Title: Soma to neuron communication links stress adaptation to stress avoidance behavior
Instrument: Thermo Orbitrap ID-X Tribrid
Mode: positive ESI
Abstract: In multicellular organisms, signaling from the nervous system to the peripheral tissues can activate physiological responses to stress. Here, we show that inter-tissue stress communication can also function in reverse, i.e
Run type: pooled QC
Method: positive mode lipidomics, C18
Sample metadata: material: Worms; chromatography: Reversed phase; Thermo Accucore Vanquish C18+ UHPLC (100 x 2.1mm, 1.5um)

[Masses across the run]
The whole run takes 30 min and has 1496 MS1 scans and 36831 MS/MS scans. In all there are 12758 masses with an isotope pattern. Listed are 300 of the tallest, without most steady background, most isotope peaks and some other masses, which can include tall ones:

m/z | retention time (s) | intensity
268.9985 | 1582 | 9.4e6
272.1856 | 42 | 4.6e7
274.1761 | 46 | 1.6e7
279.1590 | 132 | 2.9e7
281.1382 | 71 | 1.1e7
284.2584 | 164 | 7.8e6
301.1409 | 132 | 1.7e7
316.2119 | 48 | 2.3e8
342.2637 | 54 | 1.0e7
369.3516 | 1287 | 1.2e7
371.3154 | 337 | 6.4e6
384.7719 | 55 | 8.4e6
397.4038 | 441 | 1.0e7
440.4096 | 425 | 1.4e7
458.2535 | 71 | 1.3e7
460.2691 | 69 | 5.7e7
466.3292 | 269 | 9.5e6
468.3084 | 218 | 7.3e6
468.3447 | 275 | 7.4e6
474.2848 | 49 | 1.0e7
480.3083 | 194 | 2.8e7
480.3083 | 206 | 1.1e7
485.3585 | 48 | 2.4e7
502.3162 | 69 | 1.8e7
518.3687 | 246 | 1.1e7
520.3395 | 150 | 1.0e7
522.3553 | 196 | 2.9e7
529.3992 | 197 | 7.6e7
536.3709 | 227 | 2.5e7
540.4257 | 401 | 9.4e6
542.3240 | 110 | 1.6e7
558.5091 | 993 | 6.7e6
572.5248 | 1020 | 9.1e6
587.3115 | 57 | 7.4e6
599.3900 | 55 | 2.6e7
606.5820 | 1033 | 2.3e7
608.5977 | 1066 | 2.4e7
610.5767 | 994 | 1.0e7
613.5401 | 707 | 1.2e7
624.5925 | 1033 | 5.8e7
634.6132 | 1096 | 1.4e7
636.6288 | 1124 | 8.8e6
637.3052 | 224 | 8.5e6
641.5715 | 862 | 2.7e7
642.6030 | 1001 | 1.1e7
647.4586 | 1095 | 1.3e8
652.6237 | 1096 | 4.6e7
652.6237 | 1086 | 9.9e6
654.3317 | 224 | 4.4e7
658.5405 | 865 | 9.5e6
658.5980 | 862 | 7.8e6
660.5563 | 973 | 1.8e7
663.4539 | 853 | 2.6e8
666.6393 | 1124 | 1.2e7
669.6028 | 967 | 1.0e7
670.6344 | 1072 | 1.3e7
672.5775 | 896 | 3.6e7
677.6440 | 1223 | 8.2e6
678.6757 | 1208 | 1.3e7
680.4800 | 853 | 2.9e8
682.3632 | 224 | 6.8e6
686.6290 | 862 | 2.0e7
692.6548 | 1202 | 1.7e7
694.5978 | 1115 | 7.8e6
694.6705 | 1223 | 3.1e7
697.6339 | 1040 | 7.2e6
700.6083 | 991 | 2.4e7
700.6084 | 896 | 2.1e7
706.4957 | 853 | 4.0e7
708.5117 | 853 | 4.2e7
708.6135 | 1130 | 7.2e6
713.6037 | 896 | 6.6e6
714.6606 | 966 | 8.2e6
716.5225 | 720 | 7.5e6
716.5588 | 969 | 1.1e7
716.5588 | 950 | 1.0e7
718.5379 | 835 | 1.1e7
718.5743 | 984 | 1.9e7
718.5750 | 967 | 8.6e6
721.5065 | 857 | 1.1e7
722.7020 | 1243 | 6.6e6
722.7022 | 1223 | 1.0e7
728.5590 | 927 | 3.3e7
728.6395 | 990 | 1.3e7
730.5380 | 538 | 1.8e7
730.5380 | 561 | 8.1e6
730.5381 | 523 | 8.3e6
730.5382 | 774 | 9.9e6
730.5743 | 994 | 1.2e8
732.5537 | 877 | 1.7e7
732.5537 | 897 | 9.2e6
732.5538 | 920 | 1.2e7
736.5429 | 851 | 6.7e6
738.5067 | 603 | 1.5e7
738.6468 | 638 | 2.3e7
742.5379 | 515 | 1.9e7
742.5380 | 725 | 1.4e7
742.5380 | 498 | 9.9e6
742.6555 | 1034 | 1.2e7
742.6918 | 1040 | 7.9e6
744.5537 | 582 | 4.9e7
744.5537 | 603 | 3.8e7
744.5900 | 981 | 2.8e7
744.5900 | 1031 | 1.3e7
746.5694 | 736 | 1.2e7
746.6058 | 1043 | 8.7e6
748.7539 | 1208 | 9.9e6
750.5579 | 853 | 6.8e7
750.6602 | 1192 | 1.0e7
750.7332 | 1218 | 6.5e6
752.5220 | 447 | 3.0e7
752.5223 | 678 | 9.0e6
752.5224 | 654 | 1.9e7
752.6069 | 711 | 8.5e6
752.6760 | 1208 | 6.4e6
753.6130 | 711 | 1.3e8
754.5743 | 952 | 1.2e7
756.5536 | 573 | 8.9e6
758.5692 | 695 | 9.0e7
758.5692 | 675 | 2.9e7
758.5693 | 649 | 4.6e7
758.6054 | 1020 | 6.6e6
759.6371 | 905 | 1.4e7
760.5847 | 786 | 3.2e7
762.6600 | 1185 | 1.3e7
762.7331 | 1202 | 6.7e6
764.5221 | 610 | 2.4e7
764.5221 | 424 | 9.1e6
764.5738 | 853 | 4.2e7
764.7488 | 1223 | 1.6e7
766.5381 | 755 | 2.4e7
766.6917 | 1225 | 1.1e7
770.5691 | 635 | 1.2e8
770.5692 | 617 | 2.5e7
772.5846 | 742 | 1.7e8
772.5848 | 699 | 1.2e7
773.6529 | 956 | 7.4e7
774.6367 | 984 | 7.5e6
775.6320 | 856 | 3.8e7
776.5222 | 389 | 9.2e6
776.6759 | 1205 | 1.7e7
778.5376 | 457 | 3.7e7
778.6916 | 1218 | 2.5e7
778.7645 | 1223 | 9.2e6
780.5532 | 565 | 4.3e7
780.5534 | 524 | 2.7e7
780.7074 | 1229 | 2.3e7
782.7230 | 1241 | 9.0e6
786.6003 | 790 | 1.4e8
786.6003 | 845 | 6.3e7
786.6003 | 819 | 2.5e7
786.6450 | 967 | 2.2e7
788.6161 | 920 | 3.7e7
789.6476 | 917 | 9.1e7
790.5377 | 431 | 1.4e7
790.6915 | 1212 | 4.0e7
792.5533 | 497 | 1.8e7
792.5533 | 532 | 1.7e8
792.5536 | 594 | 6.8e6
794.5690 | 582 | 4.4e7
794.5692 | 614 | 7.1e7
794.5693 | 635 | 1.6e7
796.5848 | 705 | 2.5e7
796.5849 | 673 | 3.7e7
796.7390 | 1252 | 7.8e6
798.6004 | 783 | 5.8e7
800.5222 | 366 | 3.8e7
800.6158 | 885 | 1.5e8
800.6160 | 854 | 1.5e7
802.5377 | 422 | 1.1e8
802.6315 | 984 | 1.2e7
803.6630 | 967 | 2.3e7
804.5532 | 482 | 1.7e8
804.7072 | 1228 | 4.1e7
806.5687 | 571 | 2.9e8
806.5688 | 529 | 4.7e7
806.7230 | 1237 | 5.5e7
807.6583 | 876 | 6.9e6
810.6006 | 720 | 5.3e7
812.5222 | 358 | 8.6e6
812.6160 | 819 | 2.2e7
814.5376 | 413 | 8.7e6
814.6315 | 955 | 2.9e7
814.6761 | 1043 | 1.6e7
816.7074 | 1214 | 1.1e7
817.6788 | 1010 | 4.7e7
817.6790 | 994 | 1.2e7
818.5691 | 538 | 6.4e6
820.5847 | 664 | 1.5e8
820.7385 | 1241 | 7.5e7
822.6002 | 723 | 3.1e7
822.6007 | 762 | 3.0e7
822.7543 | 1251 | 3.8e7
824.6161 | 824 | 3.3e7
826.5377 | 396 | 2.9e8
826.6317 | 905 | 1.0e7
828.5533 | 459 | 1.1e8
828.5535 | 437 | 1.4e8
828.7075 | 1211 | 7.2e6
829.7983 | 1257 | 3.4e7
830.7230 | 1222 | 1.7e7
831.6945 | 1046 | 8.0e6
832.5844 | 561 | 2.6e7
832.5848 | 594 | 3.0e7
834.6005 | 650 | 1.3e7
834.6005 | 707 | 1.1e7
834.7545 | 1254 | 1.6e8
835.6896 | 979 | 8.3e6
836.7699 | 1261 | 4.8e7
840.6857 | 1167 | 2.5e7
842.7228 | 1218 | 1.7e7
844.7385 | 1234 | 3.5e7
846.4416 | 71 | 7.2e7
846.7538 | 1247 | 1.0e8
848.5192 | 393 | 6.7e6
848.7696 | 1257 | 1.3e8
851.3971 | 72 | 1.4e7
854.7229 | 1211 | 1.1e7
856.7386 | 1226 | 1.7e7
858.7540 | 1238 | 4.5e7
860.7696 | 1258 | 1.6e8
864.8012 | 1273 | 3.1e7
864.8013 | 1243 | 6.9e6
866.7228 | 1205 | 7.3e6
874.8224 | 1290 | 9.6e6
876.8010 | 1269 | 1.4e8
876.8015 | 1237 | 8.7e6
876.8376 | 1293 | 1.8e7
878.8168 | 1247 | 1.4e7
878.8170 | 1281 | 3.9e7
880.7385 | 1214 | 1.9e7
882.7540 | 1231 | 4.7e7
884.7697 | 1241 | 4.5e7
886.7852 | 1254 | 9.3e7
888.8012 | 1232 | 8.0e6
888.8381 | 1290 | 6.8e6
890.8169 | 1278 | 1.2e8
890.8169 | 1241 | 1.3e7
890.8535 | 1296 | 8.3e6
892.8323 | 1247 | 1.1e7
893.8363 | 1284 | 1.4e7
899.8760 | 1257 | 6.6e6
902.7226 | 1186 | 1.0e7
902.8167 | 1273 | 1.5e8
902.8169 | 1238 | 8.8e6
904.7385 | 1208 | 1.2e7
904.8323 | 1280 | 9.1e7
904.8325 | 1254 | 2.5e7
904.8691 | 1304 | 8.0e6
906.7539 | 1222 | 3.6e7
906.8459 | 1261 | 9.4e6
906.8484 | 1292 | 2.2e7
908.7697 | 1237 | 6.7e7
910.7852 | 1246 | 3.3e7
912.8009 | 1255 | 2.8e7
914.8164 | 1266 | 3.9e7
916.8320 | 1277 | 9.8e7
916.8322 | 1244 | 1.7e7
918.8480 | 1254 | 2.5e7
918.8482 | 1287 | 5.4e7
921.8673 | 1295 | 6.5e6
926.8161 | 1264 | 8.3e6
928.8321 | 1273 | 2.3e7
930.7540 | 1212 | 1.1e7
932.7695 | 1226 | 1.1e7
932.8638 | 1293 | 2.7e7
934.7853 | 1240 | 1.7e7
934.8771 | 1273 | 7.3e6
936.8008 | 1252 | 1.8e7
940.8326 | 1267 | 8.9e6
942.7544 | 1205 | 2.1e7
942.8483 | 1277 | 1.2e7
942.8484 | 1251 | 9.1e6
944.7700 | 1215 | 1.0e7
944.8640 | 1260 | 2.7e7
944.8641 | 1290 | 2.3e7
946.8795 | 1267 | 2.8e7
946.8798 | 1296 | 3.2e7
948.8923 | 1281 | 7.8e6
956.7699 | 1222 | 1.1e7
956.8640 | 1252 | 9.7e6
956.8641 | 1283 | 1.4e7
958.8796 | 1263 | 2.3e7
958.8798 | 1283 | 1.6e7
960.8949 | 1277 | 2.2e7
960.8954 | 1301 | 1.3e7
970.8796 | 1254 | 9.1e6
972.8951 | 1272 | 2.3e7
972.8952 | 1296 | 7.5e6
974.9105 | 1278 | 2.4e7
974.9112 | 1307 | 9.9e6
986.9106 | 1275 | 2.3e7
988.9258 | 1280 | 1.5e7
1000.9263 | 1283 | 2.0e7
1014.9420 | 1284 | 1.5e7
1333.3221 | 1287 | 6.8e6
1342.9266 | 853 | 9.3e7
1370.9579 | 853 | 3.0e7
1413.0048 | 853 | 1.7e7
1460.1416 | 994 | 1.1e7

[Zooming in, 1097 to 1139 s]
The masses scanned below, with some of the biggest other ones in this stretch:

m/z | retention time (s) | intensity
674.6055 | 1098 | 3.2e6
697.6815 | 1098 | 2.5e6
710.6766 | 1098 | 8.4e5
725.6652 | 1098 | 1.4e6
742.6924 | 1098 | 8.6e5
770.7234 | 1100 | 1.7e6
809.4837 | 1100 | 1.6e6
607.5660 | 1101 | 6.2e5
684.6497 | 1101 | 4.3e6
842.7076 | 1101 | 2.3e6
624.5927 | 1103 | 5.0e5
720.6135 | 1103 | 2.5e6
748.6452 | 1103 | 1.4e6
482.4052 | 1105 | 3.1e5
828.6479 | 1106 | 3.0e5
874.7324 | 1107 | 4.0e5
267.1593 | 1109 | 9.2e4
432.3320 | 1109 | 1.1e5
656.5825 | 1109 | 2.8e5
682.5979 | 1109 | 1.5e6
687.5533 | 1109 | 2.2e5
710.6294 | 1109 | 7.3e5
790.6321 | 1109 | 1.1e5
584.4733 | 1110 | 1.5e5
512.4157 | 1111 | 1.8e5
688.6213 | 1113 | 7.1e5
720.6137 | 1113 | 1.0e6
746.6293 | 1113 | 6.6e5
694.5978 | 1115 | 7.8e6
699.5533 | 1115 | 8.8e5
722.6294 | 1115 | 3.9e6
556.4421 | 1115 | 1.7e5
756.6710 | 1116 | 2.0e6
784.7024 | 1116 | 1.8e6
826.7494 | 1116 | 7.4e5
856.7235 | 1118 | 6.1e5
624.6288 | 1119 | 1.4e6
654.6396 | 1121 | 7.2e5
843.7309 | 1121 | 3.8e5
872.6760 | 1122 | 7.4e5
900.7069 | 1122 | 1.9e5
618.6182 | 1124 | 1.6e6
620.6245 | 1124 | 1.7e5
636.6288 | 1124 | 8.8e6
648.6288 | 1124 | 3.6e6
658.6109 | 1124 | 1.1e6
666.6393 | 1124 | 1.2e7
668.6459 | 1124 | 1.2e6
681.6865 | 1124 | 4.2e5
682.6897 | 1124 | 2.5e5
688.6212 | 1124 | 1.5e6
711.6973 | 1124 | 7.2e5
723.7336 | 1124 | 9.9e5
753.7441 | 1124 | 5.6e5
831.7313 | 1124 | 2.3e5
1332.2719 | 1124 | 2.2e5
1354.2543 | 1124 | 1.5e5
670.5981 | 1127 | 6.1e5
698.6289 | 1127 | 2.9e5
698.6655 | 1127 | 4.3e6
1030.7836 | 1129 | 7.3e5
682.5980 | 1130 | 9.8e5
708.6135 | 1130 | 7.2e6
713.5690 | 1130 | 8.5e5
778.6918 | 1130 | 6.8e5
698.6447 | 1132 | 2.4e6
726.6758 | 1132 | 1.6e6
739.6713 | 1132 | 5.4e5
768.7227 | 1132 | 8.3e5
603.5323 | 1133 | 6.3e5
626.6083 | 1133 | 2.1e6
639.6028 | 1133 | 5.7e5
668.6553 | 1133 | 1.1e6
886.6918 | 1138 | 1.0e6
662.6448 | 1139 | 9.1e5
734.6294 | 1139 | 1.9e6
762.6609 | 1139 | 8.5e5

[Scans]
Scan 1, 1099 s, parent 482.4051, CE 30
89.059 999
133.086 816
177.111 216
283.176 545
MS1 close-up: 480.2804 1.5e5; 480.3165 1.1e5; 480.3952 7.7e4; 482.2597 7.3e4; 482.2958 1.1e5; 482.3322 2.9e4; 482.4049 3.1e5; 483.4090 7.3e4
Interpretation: Ion C25H56NO7+, likely [M+NH4]+ of C25H52O7; structure open.
Candidates for C25H52O7 [M+NH4]+, with the chance of each: CCCCCCCCCCCCCOCCOCCOCCOCCOCCOCCO: 0.28 | CCCCCCCCCCCC(C)OCCOCCOCCOCCOCCOCCO (in silico): 0.06 | other: 0.66
Annotated peaks: 283.176 C12H27O7+

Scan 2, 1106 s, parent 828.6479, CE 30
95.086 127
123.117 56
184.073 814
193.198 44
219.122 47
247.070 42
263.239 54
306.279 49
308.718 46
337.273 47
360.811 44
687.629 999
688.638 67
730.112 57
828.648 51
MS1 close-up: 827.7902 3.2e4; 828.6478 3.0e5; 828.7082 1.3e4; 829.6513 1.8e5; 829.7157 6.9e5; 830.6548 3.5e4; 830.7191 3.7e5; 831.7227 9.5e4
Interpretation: Ion formula C47H91NO8P+; adduct and structure open.
Annotated peaks: 95.086 C7H11+ | 123.117 C9H15+ | 184.073 C5H15NO4P+ | 219.122 C10H19O5+ | 306.279 C20H36NO+ | 337.273 C21H37O3+ | 687.629 C45H83O4+ | 828.648 C47H91NO8P+ precursor

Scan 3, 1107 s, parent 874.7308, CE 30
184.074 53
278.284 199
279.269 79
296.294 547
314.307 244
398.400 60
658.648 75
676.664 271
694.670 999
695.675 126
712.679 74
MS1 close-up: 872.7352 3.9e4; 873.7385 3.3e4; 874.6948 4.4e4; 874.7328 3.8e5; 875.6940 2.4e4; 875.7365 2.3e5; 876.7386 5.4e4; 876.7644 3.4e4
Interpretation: Ion C50H100NO10+, likely [M+H]+ of C50H99NO10; structure open.
Annotated peaks: 278.284 C19H36N+ | 296.294 C19H38NO+ | 694.670 C44H88NO4+ | 712.679 C44H90NO5+

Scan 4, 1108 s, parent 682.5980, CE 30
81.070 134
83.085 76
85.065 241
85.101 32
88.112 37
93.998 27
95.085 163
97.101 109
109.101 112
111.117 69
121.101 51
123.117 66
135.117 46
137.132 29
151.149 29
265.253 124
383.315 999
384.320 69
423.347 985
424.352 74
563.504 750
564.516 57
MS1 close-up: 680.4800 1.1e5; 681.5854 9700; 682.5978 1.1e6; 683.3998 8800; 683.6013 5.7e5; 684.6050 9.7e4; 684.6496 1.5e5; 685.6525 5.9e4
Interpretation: Ion C41H80NO6+, likely [M+NH4]+ of C41H76O6; structure open. Likely class: Glycerolipids.
Annotated peaks: 81.070 C6H9+ | 83.085 C6H11+ | 85.065 C5H9O+ | 95.085 C7H11+ | 97.101 C7H13+ | 109.101 C8H13+ | 111.117 C8H15+ | 121.101 C9H13+ | 123.117 C9H15+ | 135.117 C10H15+ | 383.315 C23H43O4+ | 423.347 C26H47O4+ | 563.504 C36H67O4+

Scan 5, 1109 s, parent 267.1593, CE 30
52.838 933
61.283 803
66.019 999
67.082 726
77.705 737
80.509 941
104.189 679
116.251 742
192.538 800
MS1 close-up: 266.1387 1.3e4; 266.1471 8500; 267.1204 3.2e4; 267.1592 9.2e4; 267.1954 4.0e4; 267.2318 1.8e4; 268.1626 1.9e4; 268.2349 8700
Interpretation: Best ion formula, uncertain: C15H23O4+. This scan alone may not settle the call. Some main peaks are unassigned, so the spectrum may be mixed. The spectrum may be mixed.

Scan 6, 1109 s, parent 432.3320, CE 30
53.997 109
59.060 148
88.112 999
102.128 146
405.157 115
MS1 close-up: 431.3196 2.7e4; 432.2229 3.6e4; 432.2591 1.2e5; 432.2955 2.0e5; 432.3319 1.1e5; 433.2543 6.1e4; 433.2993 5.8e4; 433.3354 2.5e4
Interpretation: Best ion formula, uncertain: C23H46NO6+. The spectrum may be mixed.
Annotated peaks: 53.997 C2NO+ | 88.112 C5H14N+ | 102.128 C6H16N+

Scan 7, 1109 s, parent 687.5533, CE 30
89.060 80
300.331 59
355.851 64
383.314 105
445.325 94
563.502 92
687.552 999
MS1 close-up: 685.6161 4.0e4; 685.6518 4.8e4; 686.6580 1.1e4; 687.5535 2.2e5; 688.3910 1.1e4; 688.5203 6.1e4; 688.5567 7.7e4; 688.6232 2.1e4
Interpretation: Comes out with scan 4, and the two masses fit one molecule, C41H76O6, as [M+NH4]+ there and [M+Na]+ here. So this ion is probably C41H76NaO6+.
Annotated peaks: 383.314 C21H44NaO4+ | 563.502 C36H67O4+ | 687.552 C41H76NaO6+ precursor

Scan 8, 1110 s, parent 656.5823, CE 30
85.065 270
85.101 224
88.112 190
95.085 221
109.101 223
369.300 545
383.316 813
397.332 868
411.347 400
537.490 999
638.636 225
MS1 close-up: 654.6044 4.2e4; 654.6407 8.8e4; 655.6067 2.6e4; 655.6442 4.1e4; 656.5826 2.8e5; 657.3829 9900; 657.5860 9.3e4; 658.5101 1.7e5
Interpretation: Ion formula C39H78NO6+; adduct and structure open.
Annotated peaks: 85.065 C5H9O+ | 85.101 C6H13+ | 95.085 C7H11+ | 109.101 C8H13+ | 369.300 C22H41O4+ | 411.347 C25H47O4+ | 537.490 C37H63NO+•

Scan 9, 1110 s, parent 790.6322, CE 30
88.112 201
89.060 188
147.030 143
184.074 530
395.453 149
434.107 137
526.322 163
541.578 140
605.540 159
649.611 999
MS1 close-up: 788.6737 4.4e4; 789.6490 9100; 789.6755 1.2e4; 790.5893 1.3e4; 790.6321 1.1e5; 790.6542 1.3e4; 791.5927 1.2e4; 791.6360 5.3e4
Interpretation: Ion formula C44H89NO8P+; adduct and structure open.
Annotated peaks: 88.112 C5H14N+ | 184.074 C5H15NO4P+ | 649.611 C42H81O4+

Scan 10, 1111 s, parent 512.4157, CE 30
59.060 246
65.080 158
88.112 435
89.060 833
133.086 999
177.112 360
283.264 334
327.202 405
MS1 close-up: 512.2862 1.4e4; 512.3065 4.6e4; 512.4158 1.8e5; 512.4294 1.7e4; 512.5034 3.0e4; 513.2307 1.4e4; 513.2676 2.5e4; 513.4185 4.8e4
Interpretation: Ion formula C26H58NO8+; adduct and structure open. Likely class: Organooxygen compounds.
Annotated peaks: 89.060 C4H9O2+ | 133.086 C6H13O3+ | 177.112 C8H17O4+

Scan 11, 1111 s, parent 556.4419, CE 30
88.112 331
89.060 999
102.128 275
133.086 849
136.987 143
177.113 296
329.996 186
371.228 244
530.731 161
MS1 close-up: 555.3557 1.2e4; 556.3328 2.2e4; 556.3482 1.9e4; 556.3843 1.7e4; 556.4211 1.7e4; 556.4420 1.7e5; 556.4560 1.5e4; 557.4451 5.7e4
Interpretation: Ion formula C28H62NO9+; adduct and structure open. Likely class: Organooxygen compounds.
Annotated peaks: 89.060 C4H9O2+ | 133.086 C6H13O3+ | 177.113 C8H17O4+ | 371.228 C16H35O9+

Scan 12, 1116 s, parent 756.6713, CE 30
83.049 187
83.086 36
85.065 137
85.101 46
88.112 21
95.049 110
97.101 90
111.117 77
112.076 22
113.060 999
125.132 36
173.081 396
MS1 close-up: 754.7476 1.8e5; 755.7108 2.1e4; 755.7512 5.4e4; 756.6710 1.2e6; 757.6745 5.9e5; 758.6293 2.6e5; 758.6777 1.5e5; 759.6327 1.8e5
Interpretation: Best ion formula, uncertain: C45H90NO7+.
Annotated peaks: 83.049 C5H7O+ | 85.065 C5H9O+ | 85.101 C6H13+ | 95.049 C6H7O+ | 97.101 C7H13+ | 111.117 C8H15+ | 113.060 C6H9O2+ | 173.081 C8H13O4+

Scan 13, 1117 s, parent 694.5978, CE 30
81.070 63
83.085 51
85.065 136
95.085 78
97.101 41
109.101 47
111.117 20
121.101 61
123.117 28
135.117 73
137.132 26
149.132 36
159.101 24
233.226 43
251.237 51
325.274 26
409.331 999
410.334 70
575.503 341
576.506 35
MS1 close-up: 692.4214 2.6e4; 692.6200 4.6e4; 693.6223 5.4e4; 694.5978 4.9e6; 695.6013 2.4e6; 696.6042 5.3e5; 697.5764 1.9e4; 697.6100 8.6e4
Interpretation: Ion C42H80NO6+, likely [M+NH4]+ of C42H76O6; structure open. Likely class: Glycerolipids.
Annotated peaks: 81.070 C6H9+ | 83.085 C6H11+ | 85.065 C5H9O+ | 95.085 C7H11+ | 97.101 C7H13+ | 109.101 C8H13+ | 121.101 C9H13+ | 135.117 C10H15+ | 233.226 C17H29+ | 251.237 C17H31O+ | 409.331 C25H45O4+ | 575.503 C37H67O4+

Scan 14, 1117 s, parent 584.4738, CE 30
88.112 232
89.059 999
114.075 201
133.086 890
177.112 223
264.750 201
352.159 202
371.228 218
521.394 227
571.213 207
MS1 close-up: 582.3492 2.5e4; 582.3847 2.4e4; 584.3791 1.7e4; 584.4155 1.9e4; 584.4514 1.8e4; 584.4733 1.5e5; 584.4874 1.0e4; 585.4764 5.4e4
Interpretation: Ion formula C30H66NO9+; adduct and structure open.
Annotated peaks: 89.059 C4H9O2+ | 133.086 C6H13O3+ | 177.112 C8H17O4+ | 371.228 C16H35O9+

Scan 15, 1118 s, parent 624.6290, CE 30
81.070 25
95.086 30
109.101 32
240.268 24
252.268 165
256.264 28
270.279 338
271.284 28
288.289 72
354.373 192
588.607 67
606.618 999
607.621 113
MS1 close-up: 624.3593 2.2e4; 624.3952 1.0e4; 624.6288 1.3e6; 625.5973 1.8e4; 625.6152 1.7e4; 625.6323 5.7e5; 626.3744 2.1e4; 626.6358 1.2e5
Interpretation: Ion C40H82NO3+, likely [M+H]+ of C40H81NO3; structure open. Likely class: Sphingolipids.
Annotated peaks: 252.268 C17H34N+ | 270.279 C17H36NO+ | 288.289 C17H38NO2+ | 354.373 C23H48NO+ | 588.607 C40H78NO+ (loss of 2 H2O) | 606.618 C40H80NO2+ (loss of H2O)

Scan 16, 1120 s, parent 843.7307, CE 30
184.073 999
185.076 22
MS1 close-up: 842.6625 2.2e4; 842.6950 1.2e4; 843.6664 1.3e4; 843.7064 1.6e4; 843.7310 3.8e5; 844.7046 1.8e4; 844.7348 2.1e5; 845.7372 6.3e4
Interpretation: SM 44:1;O2, C49H99N2O6P, [M+H]+; sphingomyelin by its class-specific fragments. Sum composition; the individual chains are not resolved.
Annotated peaks: 184.073 C5H15NO4P+

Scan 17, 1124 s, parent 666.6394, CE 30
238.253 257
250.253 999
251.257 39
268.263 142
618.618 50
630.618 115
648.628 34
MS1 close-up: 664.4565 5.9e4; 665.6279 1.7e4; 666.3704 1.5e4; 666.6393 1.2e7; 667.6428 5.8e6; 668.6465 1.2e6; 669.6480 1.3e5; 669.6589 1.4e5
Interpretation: Probably Cer 42:1;O3, C42H83NO4, as [M+H]+.
Annotated peaks: 238.253 C16H32N+ | 250.253 C17H32N+ | 268.263 C17H34NO+ | 618.618 C41H80NO2+ (loss of CH4O2) | 630.618 C42H80NO2+ (loss of 2 H2O)

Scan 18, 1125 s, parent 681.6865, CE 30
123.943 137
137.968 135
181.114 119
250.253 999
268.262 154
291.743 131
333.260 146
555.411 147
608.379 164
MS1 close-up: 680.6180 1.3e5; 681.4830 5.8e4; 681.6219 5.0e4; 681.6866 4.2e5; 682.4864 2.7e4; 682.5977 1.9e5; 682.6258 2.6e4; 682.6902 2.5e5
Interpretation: Tentatively the lipid Cer 43:1;O2 (C43H85NO3, [M+NH4]+).

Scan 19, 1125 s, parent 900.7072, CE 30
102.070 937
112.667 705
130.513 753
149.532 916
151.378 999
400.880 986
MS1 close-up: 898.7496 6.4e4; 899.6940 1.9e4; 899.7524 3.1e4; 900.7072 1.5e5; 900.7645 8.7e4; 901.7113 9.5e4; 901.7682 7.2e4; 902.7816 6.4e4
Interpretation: Best ion formula, uncertain: C58H94NO6+. This scan alone may not settle the call. Some main peaks are unassigned, so the spectrum may be mixed.

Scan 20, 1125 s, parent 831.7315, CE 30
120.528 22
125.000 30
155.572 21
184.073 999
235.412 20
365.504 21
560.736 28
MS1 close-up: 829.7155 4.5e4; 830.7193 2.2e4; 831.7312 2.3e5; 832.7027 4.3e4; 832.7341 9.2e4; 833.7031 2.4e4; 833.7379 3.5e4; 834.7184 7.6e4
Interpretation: Probably SM 43:0;O2, C48H99N2O6P, as [M+H]+.
Annotated peaks: 184.073 C5H15NO4P+

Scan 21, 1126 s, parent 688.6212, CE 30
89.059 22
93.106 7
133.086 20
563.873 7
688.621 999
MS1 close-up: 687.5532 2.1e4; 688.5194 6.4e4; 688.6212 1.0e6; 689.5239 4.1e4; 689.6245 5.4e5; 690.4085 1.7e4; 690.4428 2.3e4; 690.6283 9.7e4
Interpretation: Elutes with scan 17, and the two masses fit one molecule, C42H83NO4, as [M+H]+ there and [M+Na]+ here. That would make the ion C42H83NNaO4+.

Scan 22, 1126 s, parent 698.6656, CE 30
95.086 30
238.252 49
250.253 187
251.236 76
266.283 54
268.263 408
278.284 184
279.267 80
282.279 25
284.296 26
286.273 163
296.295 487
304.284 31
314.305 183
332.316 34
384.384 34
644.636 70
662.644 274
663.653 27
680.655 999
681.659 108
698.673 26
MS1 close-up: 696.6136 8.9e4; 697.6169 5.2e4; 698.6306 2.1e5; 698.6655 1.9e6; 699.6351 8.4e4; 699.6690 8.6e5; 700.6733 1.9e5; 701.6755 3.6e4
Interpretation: Ion C43H88NO5+, likely [M+H]+ of C43H87NO5; structure open.
Annotated peaks: 238.252 C16H32N+ | 250.253 C17H32N+ | 251.236 C17H31O+ | 268.263 C17H34NO+ | 278.284 C19H36N+ | 279.267 C19H35O+ | 286.273 C17H36NO2+ | 296.295 C19H38NO+ | 314.305 C19H40NO2+ | 662.644 C43H84NO3+ (loss of 2 H2O) | 680.655 C43H86NO4+ (loss of H2O) | 698.673 C43H88NO5+ precursor

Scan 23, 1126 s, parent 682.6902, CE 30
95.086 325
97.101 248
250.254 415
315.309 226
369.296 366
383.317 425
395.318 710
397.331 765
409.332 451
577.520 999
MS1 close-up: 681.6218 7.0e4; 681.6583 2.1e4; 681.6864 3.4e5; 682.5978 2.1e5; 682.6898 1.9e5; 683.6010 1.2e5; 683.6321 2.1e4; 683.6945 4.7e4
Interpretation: Best ion formula, uncertain: C43H89N2O3+. What was isolated is the M+1 isotope of that ion. The spectrum may be mixed.

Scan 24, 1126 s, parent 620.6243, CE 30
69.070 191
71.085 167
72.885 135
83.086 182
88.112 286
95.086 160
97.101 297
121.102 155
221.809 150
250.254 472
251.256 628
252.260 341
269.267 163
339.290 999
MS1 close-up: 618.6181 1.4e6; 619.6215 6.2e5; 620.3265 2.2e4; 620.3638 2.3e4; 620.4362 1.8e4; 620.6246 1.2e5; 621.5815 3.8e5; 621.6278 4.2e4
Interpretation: Best ion formula, uncertain: C41H80NO2+. What was isolated is the M+2 isotope of that ion.

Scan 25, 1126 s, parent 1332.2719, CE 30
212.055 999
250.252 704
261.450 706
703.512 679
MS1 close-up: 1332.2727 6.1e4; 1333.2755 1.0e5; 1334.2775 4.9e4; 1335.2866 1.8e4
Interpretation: Elutes with scan 17, and the two masses fit one molecule, C42H83NO4, as [M+H]+ there and [2M+H]+ here. Tentatively the lipid Cer 42:1;O3 (C42H83NO4, [2M+H]+). This ion alone may not settle the call.
Annotated peaks: 212.055 C9H10NO5+ | 250.252 C17H32N+

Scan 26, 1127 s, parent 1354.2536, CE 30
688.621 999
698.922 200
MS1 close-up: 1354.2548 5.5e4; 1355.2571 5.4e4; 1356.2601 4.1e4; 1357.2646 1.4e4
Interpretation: Comes out with scan 17, and the two masses fit one molecule, C42H83NO4, as [M+H]+ there and [2M+Na]+ here. That would make the ion C84H166N2NaO8+.

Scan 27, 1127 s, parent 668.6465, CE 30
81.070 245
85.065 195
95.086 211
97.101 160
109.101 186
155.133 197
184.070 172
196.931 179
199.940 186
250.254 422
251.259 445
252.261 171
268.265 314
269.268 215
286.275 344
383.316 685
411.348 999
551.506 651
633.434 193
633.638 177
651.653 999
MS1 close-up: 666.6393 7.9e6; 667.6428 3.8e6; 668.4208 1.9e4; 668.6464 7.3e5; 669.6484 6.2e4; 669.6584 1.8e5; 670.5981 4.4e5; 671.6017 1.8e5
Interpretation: Small ions: 109.101 C8H13+, 97.101 C7H13+, 95.086 C7H11+, 85.065 C5H9O+, 81.070 C6H9+. No formula scored well. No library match.

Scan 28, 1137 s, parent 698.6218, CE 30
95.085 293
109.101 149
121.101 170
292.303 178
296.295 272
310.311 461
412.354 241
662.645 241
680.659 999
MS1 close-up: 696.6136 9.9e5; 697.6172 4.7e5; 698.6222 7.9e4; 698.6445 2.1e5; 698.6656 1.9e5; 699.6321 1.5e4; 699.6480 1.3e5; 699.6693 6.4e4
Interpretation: Small ions: 121.101 C9H13+, 109.101 C8H13+, 95.085 C7H11+. No formula scored well. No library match. The spectrum may be mixed.

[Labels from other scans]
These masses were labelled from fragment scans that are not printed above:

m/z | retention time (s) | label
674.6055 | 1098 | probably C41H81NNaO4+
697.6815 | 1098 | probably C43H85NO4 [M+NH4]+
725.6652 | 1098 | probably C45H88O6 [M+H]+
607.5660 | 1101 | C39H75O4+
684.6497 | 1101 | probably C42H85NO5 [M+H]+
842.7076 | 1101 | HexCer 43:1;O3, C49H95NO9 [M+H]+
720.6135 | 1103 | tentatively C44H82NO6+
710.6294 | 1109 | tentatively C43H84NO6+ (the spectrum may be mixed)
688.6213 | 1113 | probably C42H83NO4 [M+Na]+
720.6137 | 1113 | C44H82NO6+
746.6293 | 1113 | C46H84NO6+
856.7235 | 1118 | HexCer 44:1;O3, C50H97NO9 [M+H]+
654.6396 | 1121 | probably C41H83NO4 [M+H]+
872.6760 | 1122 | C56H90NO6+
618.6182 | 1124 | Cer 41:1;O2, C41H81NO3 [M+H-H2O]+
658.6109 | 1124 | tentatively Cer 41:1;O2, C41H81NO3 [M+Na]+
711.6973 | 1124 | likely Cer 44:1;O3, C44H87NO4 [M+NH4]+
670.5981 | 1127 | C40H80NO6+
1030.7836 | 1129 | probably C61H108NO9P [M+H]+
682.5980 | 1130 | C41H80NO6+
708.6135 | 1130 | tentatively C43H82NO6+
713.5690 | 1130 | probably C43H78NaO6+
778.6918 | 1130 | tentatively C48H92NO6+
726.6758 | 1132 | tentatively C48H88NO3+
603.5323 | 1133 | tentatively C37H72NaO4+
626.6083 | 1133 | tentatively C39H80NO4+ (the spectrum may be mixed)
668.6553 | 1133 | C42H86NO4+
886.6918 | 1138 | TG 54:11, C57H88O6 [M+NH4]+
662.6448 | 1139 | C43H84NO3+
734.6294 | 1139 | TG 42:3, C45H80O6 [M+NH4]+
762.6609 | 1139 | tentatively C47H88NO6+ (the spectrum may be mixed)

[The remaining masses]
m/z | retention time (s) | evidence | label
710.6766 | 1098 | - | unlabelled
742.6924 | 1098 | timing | probably [M+NH4]+ of the molecule that gives 725.6652 (C45H88O6)
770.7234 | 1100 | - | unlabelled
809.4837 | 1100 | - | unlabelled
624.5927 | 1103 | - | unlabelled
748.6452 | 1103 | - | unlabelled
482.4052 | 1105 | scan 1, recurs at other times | probably C25H52O7 [M+NH4]+ (perhaps background, or a peak's tail)
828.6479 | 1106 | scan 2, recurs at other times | C47H91NO8P+ (perhaps background, or a peak's tail)
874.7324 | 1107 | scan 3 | probably C50H99NO10 [M+H]+
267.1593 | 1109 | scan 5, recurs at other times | tentatively C15H23O4+ (the spectrum may be mixed) (perhaps background, or a peak's tail)
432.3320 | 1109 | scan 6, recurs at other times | tentatively C23H46NO6+ (the spectrum may be mixed) (perhaps background, or a peak's tail)
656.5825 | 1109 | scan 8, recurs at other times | C39H78NO6+ (perhaps background, or a peak's tail)
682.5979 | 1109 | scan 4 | probably C41H76O6 [M+NH4]+
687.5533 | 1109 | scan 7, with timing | probably [M+Na]+ of the molecule that gives 682.5979 (C41H76O6)
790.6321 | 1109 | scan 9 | C44H89NO8P+
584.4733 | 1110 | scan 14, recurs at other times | C30H66NO9+ (perhaps background, or a peak's tail)
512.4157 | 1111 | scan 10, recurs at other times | C26H58NO8+ (perhaps background, or a peak's tail)
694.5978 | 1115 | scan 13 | probably C42H76O6 [M+NH4]+
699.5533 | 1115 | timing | probably [M+Na]+ of the molecule that gives 694.5978 (C42H76O6)
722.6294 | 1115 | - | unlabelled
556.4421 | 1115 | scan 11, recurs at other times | C28H62NO9+ (perhaps background, or a peak's tail)
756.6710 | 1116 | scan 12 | tentatively C45H90NO7+
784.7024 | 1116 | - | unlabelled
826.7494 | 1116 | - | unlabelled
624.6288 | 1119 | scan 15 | probably C40H81NO3 [M+H]+
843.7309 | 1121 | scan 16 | SM 44:1;O2, C49H99N2O6P [M+H]+
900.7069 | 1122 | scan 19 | tentatively C58H94NO6+ (the spectrum may be mixed)
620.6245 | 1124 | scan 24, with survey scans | probably an isotope peak of 618.6182
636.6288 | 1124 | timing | probably [M+H]+ of the molecule that gives 618.6182 (Cer 41:1;O2)
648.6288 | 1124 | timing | probably [M+H-H2O]+ of the molecule that gives 666.6393 (likely Cer 42:1;O3)
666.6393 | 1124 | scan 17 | likely Cer 42:1;O3, C42H83NO4 [M+H]+
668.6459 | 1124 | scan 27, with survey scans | probably an isotope peak of 666.6393
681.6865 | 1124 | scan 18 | tentatively Cer 43:1;O2, C43H85NO3 [M+NH4]+
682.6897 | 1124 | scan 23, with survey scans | probably an isotope peak of 681.6865
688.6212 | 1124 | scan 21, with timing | probably [M+Na]+ of the molecule that gives 666.6393 (likely Cer 42:1;O3)
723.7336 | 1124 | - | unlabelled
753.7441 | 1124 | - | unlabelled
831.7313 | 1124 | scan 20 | likely SM 43:0;O2, C48H99N2O6P [M+H]+
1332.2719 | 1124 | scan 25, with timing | probably [2M+H]+ of the molecule that gives 666.6393 (likely Cer 42:1;O3)
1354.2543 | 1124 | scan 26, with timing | probably [2M+Na]+ of the molecule that gives 666.6393 (likely Cer 42:1;O3)
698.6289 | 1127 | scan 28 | unlabelled
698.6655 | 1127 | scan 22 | probably C43H87NO5 [M+H]+
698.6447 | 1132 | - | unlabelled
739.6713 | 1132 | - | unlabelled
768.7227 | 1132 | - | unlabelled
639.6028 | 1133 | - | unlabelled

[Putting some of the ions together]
- At 1098 s, 2 masses probably come from one molecule, C45H88O6: 725.6652 [M+H]+ and 742.6924 [M+NH4]+.
- At 1109 s, 2 masses probably come from one molecule, C41H76O6: 682.5979 [M+NH4]+ and 687.5533 [M+Na]+.
- At 1115 s, 2 masses probably come from one molecule, C42H76O6: 694.5978 [M+NH4]+ and 699.5533 [M+Na]+.
- At 1124 s, 5 masses probably come from one molecule, likely Cer 42:1;O3 (C42H83NO4): 666.6393 [M+H]+, 688.6212 [M+Na]+, 648.6288 [M+H-H2O]+, 1332.2719 [2M+H]+ and 1354.2543 [2M+Na]+.
- At 1124 s, 2 masses probably come from one molecule, Cer 41:1;O2 (C41H81NO3): 618.6182 [M+H-H2O]+ and 636.6288 [M+H]+.